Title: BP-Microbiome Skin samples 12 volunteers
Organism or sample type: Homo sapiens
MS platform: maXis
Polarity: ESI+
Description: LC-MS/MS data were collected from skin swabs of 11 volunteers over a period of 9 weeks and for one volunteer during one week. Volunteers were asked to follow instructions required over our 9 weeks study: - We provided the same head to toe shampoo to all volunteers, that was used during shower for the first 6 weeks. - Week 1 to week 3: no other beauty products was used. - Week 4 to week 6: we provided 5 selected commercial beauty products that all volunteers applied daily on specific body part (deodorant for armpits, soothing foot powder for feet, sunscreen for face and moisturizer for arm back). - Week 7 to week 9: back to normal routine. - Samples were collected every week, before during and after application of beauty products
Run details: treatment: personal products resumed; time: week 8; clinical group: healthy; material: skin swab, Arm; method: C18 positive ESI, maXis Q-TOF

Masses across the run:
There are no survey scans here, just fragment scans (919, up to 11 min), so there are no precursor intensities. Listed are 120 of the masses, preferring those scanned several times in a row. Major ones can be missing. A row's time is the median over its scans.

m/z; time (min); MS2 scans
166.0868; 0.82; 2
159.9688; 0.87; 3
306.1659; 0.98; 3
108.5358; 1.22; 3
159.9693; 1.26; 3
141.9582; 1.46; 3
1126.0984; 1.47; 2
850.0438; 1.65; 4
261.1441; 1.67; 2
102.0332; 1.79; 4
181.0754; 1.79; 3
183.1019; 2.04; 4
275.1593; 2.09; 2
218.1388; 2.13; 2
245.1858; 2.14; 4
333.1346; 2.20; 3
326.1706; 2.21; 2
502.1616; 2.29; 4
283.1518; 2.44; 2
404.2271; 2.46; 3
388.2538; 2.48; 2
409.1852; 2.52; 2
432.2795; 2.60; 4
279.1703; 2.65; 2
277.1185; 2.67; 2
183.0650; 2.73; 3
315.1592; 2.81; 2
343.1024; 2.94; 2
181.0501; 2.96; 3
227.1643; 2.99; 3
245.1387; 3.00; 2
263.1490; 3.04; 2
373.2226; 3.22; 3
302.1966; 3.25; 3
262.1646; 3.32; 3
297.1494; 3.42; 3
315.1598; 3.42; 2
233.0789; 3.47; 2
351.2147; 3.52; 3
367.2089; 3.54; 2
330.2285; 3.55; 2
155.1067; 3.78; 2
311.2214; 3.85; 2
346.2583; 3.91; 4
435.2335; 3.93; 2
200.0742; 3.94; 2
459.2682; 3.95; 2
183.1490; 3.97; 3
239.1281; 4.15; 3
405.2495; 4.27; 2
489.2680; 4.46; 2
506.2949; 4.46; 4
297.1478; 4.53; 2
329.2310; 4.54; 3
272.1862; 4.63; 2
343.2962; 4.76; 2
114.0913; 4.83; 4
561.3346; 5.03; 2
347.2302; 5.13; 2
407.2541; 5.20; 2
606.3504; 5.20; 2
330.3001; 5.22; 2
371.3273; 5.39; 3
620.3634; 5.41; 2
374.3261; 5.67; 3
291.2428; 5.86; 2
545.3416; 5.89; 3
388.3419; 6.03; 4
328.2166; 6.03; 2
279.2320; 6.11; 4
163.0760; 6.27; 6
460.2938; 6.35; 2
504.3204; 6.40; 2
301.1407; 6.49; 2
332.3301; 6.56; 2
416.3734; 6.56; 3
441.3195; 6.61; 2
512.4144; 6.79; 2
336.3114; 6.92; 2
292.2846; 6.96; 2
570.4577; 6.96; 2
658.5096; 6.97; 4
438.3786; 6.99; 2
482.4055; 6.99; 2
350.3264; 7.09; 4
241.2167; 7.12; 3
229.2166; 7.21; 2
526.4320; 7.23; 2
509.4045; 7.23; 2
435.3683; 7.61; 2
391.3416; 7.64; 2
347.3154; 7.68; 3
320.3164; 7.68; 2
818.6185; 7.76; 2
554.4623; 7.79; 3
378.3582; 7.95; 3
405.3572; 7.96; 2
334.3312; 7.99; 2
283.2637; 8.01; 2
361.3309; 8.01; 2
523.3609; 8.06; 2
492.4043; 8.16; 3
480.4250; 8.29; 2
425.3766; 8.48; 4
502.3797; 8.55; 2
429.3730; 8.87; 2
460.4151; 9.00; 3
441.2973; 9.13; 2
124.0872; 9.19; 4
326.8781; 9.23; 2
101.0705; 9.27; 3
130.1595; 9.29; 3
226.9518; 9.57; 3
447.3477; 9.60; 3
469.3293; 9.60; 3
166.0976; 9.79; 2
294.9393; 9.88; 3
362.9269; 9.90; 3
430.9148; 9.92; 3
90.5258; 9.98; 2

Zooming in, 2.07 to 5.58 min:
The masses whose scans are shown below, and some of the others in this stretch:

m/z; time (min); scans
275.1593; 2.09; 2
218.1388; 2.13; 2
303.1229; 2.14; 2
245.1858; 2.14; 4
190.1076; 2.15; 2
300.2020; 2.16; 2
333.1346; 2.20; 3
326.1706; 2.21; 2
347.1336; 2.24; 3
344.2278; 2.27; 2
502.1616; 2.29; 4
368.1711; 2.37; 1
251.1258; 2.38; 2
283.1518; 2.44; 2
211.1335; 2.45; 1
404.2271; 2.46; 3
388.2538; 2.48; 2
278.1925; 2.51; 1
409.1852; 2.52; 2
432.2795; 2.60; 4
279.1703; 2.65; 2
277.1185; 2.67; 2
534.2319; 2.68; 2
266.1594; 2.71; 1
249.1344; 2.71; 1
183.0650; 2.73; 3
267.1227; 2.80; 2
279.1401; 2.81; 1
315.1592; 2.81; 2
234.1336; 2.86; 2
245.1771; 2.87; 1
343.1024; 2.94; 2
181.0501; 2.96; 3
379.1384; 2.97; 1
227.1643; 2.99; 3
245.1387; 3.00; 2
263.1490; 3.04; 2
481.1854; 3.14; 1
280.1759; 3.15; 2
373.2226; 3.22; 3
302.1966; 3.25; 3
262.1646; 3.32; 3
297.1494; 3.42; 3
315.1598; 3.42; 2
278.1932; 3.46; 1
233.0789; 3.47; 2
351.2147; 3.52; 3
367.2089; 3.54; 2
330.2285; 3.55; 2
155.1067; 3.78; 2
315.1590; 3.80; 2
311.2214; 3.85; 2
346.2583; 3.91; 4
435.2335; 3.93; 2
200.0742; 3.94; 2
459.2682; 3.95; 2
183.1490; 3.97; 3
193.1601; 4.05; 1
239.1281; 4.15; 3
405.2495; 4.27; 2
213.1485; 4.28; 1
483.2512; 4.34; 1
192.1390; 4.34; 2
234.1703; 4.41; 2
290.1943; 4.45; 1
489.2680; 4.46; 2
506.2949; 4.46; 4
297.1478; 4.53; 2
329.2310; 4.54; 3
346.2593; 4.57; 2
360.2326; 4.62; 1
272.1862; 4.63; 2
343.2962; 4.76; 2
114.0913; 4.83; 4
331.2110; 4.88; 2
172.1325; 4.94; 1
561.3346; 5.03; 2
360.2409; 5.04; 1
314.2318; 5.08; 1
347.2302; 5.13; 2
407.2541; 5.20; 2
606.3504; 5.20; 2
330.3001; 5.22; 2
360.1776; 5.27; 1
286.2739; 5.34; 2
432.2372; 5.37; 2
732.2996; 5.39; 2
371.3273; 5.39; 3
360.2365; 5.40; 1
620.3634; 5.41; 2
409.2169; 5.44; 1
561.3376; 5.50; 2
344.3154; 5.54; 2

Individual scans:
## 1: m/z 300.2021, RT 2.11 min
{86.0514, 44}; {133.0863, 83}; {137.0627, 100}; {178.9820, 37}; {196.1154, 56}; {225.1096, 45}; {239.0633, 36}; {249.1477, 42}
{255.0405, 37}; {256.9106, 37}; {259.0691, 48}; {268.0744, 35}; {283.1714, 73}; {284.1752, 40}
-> The ion is C12H30NO7+. This scan alone may not settle the call. Much of the strong signal is not assigned to this ion.

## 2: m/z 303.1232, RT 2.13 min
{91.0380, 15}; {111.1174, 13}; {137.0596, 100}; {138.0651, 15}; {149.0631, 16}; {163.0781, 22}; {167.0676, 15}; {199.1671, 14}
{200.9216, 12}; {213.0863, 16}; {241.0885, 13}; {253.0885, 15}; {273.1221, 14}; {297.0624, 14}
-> Tentative composition C17H19O5+. Much of the strong signal is not assigned to this ion.

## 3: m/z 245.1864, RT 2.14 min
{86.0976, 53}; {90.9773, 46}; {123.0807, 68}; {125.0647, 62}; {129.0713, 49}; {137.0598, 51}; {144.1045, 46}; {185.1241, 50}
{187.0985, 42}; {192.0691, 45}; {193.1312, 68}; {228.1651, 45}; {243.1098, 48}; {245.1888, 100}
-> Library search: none. No formula scored well. Low-mass fragments fit 86.0976 C5H12N+. Often a marker: 86.0976 (leucine or isoleucine immonium); isomers are possible.

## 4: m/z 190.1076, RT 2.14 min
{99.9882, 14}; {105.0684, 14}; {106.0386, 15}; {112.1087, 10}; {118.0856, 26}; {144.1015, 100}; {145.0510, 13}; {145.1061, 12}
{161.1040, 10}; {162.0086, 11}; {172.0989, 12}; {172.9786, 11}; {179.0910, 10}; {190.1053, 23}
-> The ion is C8H16NO4+. Estimated probability 0.93.
Peaks: 118.0856 C5H12NO2+ loss of C3H4O2 | 144.1015 C7H14NO2+ loss of CH2O2 | 190.1053 C8H16NO4+ (precursor)

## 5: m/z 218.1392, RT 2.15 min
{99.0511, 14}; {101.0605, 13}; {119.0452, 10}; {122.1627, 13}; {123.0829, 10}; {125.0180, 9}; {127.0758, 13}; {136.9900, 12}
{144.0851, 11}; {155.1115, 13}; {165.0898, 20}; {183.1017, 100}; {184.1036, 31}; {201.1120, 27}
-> Likely formula C10H16O4 ([M+NH4]+, ion C10H20NO4+). This scan alone may not settle the call. Estimated probability 0.92.
Peaks: 101.0605 C5H9O2+ | 127.0758 C7H11O2+ loss of C3H9NO2 | 165.0898 C10H13O2+ loss of 2 H2O + NH3 | 183.1017 C10H15O3+ loss of H2O + NH3 | 201.1120 C10H17O4+ loss of NH3
Candidates for C10H16O4 [M+NH4]+, with the chance of each: 6,9-dioxo-decanoic acid, CC(=O)CCC(=O)CCCCC(=O)O (21%) | something else (79%)

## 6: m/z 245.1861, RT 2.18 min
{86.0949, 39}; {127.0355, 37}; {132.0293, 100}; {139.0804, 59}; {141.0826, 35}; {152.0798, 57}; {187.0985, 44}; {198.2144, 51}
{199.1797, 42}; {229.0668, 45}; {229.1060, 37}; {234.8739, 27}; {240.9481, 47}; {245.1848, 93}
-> Tentative composition C12H25N2O3+. This scan alone may not settle the call. Much of the strong signal is not assigned to this ion.

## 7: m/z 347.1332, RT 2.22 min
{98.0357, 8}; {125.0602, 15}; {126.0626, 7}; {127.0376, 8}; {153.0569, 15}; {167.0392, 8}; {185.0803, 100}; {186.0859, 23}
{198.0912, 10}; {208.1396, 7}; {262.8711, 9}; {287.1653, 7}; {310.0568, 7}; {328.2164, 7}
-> Likely formula C15H22O9 ([M+H]+, ion C15H23O9+). Estimated probability 0.93. Likely class: Organooxygen compounds.
Peaks: 125.0602 C7H9O2+ | 127.0376 C6H7O3+ | 185.0803 C9H13O4+

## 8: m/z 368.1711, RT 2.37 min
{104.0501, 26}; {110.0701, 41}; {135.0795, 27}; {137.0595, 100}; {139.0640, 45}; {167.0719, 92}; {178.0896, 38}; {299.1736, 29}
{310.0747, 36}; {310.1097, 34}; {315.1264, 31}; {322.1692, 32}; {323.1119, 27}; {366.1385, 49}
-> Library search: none. No formula scored well. Neutral losses: C2H7N to 323.1119. Low-mass fragments fit 104.0501 C7H6N+.

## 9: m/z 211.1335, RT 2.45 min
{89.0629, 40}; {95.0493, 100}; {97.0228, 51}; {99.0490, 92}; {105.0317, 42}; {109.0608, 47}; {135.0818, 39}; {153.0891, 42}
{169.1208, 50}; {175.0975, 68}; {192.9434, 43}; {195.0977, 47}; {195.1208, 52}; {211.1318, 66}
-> Tentative composition C12H19O3+. Much of the strong signal is not assigned to this ion.

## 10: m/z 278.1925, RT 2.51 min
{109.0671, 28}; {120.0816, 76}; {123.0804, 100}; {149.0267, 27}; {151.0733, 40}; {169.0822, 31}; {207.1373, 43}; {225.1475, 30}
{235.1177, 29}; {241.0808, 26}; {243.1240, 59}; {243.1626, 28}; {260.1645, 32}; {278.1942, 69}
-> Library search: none. No formula scored well. Low-mass fragments fit 120.0816 C8H10N+. Often a marker: 120.0816 (phenylalanine immonium); isomers are possible.

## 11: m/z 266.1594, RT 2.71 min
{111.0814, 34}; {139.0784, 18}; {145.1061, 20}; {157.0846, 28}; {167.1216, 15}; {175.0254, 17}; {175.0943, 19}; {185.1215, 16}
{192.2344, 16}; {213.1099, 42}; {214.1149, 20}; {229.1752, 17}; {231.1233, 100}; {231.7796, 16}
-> A weak lead: MG 8:1;O2, C11H20O6, [M+NH4]+. Much of the strong signal is not assigned to this ion.

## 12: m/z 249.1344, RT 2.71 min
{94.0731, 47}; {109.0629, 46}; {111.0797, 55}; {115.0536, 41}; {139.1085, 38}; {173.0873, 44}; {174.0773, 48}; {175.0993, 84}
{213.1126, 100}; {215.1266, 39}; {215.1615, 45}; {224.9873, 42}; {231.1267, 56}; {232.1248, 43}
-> Appears at about the same time as scan 11, and the two masses fit one molecule, C11H20O6, as [M+NH4]+ there and [M+H]+ here. The ion is then C11H21O6+.

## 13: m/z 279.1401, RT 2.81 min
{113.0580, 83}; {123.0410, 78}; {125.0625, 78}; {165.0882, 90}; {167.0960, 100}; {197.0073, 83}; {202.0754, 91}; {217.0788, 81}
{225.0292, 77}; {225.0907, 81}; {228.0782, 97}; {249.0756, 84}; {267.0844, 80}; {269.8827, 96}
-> Tentative composition C19H19O2+. May be an in-source fragment. Much of the strong signal is not assigned to this ion.

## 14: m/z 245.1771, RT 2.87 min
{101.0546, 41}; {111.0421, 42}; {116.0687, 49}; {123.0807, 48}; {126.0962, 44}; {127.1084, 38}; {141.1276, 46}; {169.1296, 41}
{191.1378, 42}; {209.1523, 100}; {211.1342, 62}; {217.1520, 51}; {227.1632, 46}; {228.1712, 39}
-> Tentative composition C13H25O4+. This scan alone may not settle the call. Much of the strong signal is not assigned to this ion.

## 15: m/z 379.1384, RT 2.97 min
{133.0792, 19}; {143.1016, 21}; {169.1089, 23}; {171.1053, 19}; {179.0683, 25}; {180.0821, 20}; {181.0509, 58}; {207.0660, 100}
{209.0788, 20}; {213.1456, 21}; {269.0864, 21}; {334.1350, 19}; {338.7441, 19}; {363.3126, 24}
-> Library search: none. No formula scored well.

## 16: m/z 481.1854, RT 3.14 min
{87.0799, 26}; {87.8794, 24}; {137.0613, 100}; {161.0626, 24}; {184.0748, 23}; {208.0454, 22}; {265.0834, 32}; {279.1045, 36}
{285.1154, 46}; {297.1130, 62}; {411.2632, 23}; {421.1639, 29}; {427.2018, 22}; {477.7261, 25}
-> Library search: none. No formula scored well. Neutral losses: C2H4O2 to 421.1639.

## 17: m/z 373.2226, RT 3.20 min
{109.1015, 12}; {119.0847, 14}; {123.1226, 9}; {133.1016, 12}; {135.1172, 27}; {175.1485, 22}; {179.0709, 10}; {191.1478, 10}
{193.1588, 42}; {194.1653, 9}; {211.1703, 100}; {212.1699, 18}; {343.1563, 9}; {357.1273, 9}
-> Likely formula C19H32O7 ([M+H]+, ion C19H33O7+). Estimated probability 0.91. Likely class: Fatty Acyls.
Peaks: 109.1015 C8H13+ | 119.0847 C9H11+ | 133.1016 C10H13+ | 135.1172 C10H15+ | 175.1485 C13H19+ | 179.0709 C10H11O3+ | 193.1588 C13H21O+ | 211.1703 C13H23O2+

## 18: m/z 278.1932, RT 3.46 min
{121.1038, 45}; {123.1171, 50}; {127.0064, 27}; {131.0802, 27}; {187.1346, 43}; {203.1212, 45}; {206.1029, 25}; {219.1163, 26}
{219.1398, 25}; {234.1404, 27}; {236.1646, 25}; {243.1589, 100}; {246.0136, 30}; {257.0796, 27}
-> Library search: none. No formula scored well. Low-mass fragments fit 123.1171 C9H15+.

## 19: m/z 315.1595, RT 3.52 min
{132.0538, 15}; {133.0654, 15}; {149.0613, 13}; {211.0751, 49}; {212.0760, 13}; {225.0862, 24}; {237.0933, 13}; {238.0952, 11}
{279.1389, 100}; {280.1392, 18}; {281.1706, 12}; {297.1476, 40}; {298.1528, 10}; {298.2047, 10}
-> The ion is C19H23O4+. Estimated probability 0.98.
Peaks: 133.0654 C9H9O+ | 211.0751 C14H11O2+ | 279.1389 C19H19O2+ loss of 2 H2O | 297.1476 C19H21O3+ loss of H2O

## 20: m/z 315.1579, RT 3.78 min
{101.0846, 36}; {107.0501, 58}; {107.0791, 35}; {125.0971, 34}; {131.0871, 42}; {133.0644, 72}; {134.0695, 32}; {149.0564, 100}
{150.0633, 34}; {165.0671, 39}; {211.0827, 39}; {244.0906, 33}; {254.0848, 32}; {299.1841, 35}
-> The ion is C19H23O4+. This scan alone may not settle the call. Much of the strong signal is not assigned to this ion.

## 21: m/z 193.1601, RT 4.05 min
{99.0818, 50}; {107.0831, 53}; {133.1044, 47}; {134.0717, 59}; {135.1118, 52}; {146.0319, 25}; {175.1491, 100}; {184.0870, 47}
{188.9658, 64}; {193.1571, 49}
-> The ion is C13H21O+. This scan alone may not settle the call. Much of the strong signal is not assigned to this ion.

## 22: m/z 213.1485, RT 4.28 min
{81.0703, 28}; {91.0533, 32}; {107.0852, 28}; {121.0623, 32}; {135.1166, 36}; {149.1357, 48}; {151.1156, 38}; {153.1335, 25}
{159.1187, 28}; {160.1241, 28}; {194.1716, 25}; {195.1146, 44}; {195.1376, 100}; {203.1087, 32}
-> Likely formula C12H20O3 ([M+H]+, ion C12H21O3+). Estimated probability 0.77.
Peaks: 81.0703 C6H9+ | 91.0533 C7H7+ | 107.0852 C8H11+ | 135.1166 C10H15+ loss of C2H6O3 | 195.1376 C12H19O2+ loss of H2O
Candidates for C12H20O3 [M+H]+, with the chance of each: Dihydrojasmonic Acid, CCCCCC1C(=O)CCC1CC(=O)O (17%) | 5-(6-Methyl-6-hydroxyheptyl)furan-2(5H)-one, CC(C)(O)CCCCCC1C=CC(=O)O1 (9%) | something else (74%)

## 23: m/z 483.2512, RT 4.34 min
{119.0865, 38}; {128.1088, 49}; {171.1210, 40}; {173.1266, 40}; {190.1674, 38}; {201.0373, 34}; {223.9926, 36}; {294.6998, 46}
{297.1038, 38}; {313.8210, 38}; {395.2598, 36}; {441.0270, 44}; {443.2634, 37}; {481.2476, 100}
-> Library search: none. No formula scored well. Low-mass fragments fit 119.0865 C9H11+.

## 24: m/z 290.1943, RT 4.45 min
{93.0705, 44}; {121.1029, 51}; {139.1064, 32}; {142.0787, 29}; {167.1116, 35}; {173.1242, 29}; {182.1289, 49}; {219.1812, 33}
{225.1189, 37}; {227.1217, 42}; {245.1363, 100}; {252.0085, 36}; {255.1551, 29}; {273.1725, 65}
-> Tentative composition C14H28NO5+. This scan alone may not settle the call.

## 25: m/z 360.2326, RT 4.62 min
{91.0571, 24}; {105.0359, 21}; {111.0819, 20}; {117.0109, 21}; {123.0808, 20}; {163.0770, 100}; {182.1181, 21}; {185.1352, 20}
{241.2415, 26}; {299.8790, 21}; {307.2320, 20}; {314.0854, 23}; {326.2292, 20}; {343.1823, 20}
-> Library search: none. No formula scored well.

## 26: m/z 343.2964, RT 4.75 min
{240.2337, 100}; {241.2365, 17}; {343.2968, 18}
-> The ion is C19H39N2O3+. Estimated probability 1.00. Likely class: Carboxylic acids and derivatives.
Peaks: 240.2337 C15H30NO+ | 343.2968 C19H39N2O3+ (precursor)

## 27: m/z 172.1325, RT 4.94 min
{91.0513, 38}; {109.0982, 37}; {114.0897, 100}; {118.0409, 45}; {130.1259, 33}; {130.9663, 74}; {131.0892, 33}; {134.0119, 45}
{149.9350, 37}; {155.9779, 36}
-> Tentative composition C9H18NO2+. Much of the strong signal is not assigned to this ion.

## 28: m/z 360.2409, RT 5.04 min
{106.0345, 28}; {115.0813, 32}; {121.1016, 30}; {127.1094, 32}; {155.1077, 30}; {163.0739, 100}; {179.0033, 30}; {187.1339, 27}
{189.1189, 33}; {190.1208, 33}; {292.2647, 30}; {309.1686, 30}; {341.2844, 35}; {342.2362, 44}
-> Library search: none. No formula scored well. Low-mass fragments fit 155.1077 C9H15O2+, 121.1016 C9H13+.

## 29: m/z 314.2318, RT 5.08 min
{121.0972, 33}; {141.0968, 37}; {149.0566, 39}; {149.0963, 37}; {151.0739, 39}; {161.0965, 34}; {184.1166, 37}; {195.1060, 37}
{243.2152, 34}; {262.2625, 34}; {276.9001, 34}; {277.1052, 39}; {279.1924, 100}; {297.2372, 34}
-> Tentative composition C17H32NO4+. Another ion of the same compound would help confirm this. Much of the strong signal is not assigned to this ion.

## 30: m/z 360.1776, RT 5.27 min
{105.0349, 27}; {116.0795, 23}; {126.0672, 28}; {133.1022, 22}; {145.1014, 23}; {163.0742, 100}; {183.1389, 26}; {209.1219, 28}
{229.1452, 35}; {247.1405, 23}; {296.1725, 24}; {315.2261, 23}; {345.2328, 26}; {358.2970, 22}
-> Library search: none. No formula scored well. Low-mass fragments fit 145.1014 C11H13+.

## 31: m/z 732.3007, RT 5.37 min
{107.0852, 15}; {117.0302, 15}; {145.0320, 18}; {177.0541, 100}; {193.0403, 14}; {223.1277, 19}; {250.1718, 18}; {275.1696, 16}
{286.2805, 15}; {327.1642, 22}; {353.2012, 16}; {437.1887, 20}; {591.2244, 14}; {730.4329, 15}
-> The ion is C40H46NO12+. Another ion of the same compound would help confirm this. Estimated probability 0.91.
Peaks: 107.0852 C8H11+ | 177.0541 C10H9O3+ | 327.1642 C13H27O9+ | 591.2244 C33H35O10+

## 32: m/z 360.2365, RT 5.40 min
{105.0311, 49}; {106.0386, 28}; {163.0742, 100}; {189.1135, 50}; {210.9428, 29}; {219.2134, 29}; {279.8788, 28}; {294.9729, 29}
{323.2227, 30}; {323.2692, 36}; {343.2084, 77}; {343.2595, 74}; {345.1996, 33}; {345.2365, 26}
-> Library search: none. No formula scored well. Neutral losses: NH3 to 343.2084.

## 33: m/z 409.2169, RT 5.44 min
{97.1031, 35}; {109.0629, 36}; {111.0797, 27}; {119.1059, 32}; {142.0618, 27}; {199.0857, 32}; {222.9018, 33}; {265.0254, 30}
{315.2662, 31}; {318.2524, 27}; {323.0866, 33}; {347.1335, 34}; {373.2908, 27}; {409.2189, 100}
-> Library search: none. No formula scored well. Low-mass fragments fit 119.1059 C6H15O2+.

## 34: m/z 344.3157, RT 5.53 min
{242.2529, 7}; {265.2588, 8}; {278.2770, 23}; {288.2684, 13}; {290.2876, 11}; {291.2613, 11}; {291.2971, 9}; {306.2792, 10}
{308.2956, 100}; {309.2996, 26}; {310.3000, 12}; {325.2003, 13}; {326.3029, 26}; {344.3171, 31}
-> The ion is C20H42NO3+. Estimated probability 0.98.
Peaks: 308.2956 C20H38NO+ loss of 2 H2O | 326.3029 C20H40NO2+ loss of H2O | 344.3171 C20H42NO3+ (precursor)

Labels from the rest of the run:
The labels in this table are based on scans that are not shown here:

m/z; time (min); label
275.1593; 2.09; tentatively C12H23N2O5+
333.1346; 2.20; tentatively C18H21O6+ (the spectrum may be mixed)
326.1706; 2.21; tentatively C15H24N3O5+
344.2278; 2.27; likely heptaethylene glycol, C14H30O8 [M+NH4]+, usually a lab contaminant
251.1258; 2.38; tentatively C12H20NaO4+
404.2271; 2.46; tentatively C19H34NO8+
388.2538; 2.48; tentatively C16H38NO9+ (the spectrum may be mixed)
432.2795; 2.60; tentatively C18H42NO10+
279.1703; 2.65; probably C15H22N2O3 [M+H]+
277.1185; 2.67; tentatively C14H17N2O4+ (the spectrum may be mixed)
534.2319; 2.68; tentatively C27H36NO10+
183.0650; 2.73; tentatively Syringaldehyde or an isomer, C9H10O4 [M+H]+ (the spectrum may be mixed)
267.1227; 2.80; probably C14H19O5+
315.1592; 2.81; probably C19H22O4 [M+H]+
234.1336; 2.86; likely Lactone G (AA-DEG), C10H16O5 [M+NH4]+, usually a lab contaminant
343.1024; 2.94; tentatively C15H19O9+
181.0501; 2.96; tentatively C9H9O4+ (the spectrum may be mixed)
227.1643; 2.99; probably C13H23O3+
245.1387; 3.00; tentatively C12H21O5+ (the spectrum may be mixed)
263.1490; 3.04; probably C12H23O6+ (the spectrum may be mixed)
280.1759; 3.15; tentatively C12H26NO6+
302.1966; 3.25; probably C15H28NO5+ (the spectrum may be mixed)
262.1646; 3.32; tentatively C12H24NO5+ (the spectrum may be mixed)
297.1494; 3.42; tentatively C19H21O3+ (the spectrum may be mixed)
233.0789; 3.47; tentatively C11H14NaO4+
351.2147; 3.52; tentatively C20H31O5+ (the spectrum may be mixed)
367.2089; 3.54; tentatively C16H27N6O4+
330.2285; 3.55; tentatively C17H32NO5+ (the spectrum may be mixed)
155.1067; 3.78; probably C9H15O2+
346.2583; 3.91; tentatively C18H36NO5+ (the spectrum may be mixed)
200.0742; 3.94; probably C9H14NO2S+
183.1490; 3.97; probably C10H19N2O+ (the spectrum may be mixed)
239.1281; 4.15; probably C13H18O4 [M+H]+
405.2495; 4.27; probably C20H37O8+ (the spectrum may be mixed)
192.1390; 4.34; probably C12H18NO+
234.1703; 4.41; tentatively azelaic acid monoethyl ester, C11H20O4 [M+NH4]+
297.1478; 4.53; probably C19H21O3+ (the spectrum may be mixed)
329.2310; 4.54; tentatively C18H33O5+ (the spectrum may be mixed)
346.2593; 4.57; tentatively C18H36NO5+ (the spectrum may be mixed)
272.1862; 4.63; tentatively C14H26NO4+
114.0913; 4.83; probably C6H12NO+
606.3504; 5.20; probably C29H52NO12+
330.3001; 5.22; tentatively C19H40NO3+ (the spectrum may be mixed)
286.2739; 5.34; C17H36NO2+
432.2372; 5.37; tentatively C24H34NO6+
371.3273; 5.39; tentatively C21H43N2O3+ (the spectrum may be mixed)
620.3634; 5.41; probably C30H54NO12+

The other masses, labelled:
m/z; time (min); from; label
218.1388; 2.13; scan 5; probably C10H16O4 [M+NH4]+
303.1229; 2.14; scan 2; tentatively C17H19O5+ (the spectrum may be mixed)
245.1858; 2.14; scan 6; tentatively C12H25N2O3+ (the spectrum may be mixed)
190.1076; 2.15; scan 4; C8H16NO4+
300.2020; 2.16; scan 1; probably C12H30NO7+ (the spectrum may be mixed)
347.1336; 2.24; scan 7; probably C15H22O9 [M+H]+
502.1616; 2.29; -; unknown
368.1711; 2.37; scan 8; unknown
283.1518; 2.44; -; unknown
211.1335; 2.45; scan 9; tentatively C12H19O3+ (the spectrum may be mixed)
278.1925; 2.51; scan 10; unknown
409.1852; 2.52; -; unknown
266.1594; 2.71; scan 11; tentatively MG 8:1;O2, C11H20O6 [M+NH4]+ (the spectrum may be mixed)
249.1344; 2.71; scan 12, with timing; probably [M+H]+ of the molecule that gives 266.1594 (tentatively MG 8:1;O2)
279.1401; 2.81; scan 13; tentatively C19H19O2+ (the spectrum may be mixed)
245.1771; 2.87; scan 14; tentatively C13H25O4+ (the spectrum may be mixed)
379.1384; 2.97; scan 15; unknown
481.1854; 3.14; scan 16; unknown
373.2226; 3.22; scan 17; probably C19H32O7 [M+H]+
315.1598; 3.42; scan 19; C19H23O4+
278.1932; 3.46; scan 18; unknown
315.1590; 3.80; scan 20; probably C19H23O4+ (the spectrum may be mixed)
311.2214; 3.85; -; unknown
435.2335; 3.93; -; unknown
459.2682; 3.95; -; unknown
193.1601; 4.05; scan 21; probably C13H21O+ (the spectrum may be mixed)
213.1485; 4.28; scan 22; probably C12H20O3 [M+H]+
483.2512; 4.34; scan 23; unknown
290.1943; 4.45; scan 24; tentatively C14H28NO5+
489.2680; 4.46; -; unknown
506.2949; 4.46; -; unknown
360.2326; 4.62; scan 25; unknown
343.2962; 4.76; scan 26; C19H39N2O3+
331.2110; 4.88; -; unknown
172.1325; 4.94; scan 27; tentatively C9H18NO2+ (the spectrum may be mixed)
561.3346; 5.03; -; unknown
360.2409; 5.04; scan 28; unknown
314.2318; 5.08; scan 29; tentatively C17H32NO4+ (the spectrum may be mixed)
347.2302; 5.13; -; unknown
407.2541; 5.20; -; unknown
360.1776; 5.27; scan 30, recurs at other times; unknown (perhaps background, or a peak's tail)
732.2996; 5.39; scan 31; probably C40H46NO12+
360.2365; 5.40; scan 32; unknown
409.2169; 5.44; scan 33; unknown
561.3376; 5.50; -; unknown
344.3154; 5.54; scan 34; C20H42NO3+

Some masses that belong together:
- At 2.71 min, 2 masses probably come from one molecule, tentatively MG 8:1;O2 (C11H20O6): 266.1594 [M+NH4]+ and 249.1344 [M+H]+.